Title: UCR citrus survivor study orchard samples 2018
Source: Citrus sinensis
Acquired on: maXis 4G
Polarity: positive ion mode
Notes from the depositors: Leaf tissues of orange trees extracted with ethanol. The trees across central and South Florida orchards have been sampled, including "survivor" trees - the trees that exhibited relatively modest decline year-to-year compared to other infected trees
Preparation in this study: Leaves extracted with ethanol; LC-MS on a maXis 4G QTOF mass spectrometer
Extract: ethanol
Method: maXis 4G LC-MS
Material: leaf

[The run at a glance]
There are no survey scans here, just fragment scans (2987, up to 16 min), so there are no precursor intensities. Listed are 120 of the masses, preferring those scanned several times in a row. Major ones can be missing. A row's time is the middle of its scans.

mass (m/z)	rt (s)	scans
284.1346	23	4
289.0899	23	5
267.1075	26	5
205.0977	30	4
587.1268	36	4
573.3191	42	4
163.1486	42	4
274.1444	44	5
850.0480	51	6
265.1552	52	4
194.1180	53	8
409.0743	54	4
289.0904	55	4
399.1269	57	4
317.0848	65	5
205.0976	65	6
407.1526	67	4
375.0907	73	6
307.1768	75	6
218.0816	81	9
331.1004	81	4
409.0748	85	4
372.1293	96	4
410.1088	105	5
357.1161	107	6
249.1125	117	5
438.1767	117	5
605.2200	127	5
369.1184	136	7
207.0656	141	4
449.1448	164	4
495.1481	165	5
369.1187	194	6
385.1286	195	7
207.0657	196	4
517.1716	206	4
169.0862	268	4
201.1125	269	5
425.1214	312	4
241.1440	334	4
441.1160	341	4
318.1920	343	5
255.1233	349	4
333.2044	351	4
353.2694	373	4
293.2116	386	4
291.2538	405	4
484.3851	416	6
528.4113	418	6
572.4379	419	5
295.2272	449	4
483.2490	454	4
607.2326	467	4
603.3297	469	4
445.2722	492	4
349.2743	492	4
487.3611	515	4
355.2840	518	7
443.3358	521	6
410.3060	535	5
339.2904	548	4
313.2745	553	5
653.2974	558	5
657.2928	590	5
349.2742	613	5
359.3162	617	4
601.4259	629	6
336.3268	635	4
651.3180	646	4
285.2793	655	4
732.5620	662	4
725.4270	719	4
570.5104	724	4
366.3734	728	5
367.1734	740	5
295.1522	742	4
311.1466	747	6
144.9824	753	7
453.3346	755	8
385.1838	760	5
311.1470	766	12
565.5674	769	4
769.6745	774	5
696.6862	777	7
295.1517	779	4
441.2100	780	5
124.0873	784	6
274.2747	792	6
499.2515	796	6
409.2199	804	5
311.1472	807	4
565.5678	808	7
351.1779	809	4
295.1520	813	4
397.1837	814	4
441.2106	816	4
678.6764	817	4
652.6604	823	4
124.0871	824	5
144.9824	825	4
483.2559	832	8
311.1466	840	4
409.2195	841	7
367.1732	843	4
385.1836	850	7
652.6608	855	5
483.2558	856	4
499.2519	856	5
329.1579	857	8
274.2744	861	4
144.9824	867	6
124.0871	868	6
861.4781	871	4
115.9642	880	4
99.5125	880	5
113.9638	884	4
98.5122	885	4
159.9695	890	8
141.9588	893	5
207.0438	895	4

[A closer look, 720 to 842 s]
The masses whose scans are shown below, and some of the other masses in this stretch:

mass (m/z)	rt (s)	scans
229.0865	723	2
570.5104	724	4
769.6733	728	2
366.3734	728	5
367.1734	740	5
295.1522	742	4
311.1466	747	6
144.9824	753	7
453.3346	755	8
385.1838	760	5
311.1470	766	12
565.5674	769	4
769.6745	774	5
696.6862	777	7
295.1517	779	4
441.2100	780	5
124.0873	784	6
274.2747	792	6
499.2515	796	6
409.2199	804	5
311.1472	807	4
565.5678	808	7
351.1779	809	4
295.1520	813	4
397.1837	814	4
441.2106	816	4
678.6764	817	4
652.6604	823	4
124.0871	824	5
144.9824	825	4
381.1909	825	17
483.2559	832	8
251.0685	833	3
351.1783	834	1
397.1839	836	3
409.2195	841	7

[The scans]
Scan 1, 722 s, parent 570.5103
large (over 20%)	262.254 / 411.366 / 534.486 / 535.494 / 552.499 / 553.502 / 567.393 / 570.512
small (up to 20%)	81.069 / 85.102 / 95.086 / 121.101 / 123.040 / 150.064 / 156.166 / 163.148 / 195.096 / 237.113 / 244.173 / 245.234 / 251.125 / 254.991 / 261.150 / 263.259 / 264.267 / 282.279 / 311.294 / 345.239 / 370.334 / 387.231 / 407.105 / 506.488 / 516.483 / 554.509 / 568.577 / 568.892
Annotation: Best ion formula, uncertain: C34H68NO5+.

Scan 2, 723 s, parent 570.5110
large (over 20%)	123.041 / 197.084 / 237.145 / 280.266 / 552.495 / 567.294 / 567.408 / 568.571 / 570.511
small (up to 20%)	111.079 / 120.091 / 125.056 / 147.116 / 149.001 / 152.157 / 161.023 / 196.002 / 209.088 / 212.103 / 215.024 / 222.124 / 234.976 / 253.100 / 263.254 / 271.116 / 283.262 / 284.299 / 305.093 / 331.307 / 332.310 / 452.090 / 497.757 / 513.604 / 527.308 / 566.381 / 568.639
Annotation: Composition C34H68NO5+; not identified further. This scan alone may not settle the call.

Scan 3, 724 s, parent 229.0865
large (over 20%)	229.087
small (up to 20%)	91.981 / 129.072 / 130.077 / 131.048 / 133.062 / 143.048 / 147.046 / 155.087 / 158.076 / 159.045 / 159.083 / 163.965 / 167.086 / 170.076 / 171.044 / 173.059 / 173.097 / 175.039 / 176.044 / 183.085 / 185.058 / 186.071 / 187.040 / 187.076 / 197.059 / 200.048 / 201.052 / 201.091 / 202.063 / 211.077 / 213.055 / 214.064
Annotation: Best ion formula, uncertain: C14H13O3+. The call may need more than this one scan. Estimated probability 0.53.
Candidates for C14H12O3 [M+H]+, with the chance of each:
- Seselin, CC1(C)C=Cc2c(ccc3ccc(=O)oc23)O1 9%
- Xanthyletin, CC1(C)C=Cc2cc3ccc(=O)oc3cc2O1 5%
- other 86%

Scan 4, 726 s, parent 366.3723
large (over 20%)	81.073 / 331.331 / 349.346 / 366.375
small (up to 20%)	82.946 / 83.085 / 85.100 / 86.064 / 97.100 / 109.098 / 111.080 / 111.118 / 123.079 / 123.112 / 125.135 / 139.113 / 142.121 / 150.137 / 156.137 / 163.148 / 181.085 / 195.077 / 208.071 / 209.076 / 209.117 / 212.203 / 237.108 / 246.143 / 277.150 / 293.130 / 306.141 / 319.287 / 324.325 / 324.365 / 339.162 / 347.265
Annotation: Composition C24H48NO+; not identified further. This scan alone may not settle the call.

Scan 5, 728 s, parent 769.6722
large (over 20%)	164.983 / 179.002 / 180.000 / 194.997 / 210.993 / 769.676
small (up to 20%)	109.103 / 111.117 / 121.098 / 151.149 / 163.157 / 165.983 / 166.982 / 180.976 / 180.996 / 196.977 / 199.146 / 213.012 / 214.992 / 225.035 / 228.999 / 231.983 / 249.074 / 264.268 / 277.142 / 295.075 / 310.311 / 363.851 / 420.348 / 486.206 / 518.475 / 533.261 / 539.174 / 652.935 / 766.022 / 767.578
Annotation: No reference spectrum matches. Formula: undetermined. By mass alone: 151.149 C11H19+, 111.117 C8H15+.

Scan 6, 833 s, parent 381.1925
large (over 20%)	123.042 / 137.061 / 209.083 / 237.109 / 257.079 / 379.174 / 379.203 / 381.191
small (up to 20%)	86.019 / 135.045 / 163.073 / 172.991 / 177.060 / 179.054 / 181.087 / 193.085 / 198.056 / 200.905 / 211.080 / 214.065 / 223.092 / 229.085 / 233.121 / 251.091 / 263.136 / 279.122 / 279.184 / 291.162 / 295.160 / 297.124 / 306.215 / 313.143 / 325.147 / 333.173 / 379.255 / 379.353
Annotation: Best ion formula, uncertain: C20H29O7+. This scan alone may not settle the call.

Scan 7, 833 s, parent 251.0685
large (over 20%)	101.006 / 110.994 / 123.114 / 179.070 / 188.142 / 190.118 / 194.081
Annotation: Composition C14H12NaO3+; not identified further. This ion alone may not settle the call.

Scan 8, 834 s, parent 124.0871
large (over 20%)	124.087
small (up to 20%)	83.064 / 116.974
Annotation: Best ion formula, uncertain: C6H10N3+. This scan alone may not settle the call.

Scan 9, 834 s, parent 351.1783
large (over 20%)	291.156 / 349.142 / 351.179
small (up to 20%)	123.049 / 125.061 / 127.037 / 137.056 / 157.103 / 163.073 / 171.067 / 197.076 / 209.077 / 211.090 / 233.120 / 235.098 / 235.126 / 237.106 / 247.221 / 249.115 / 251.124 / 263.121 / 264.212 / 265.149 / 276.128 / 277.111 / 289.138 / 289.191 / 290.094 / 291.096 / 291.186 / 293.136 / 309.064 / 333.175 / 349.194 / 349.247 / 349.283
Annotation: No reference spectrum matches. Formula: undetermined. Losses from the precursor: C2H4O2 to 291.156. By mass alone: 171.067 C9H7N4+.

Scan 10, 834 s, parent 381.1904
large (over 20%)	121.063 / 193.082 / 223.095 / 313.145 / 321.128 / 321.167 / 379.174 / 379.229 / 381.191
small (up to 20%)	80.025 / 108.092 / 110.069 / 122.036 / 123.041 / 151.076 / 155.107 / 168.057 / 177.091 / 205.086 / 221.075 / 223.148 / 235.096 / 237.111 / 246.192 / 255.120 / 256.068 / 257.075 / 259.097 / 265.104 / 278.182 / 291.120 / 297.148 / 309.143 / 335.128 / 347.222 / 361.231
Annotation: Best ion formula, uncertain: C20H29O7+. This scan alone may not settle the call.

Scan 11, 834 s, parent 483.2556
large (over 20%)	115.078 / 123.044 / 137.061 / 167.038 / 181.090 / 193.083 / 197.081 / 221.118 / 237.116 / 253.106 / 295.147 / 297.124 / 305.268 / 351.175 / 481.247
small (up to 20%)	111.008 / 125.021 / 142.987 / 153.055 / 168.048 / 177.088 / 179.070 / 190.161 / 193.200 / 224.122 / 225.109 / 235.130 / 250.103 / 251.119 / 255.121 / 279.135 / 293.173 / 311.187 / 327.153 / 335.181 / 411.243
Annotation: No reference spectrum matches. Formula: undetermined. By mass alone: 153.055 C8H9O3+, 123.044 C7H7O2+, 111.008 C5H3O3+.

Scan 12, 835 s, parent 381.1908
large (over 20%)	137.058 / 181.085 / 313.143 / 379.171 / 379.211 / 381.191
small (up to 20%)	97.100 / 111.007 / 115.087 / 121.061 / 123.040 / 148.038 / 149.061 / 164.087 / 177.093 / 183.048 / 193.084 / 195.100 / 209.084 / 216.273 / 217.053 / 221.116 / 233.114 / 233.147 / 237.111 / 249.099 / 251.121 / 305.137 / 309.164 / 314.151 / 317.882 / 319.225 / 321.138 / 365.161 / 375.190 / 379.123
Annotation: Best ion formula, uncertain: C20H29O7+. This scan alone may not settle the call.

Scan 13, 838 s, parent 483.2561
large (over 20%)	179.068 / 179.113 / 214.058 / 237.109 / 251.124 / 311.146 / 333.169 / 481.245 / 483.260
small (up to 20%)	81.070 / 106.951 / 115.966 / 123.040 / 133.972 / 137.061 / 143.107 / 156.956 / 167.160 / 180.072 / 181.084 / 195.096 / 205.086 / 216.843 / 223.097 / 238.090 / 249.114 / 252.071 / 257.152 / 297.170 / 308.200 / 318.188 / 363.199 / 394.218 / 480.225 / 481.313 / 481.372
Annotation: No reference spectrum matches. Formula: undetermined. By mass alone: 143.107 C8H15O2+, 81.070 C6H9+.

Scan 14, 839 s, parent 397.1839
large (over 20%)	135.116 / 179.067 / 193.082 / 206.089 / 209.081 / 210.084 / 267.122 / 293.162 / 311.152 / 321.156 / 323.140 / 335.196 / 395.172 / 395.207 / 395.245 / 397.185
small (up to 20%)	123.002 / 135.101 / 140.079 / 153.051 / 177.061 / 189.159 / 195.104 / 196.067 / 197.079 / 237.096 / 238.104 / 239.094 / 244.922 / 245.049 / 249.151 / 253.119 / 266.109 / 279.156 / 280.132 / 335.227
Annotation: Best ion formula, uncertain: C18H30NaO8+. This scan alone may not settle the call.

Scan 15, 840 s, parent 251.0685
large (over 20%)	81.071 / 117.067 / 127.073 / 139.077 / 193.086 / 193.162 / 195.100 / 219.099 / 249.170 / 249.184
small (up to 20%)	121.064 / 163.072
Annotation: Best ion formula, uncertain: C14H12NaO3+. This ion alone may not settle the call.

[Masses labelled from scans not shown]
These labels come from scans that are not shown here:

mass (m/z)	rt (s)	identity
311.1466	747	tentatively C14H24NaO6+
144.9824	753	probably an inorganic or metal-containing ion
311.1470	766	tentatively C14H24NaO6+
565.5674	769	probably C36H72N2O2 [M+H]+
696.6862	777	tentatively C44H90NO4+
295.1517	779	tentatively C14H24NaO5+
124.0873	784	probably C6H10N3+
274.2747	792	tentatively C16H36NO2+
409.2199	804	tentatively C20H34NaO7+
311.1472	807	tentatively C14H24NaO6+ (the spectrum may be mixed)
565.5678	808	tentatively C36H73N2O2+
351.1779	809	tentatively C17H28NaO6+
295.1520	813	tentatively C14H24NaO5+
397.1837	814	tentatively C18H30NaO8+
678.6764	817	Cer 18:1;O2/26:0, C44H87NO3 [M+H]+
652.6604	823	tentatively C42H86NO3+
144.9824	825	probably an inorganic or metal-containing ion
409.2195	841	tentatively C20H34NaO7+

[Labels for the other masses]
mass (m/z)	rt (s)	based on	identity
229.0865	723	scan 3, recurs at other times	tentatively C14H13O3+ (perhaps background, or a peak's tail)
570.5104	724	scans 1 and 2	tentatively C34H68NO5+
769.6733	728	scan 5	unknown
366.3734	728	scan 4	probably C24H48NO+
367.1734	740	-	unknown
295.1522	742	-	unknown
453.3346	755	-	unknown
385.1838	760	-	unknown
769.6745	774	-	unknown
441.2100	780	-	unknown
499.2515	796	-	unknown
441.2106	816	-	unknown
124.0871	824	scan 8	tentatively C6H10N3+
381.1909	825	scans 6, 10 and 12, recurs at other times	tentatively C20H29O7+ (perhaps background, or a peak's tail)
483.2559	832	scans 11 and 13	unknown
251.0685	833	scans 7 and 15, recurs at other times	probably C14H12NaO3+ (perhaps background, or a peak's tail)
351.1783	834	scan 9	unknown
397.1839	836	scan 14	tentatively C18H30NaO8+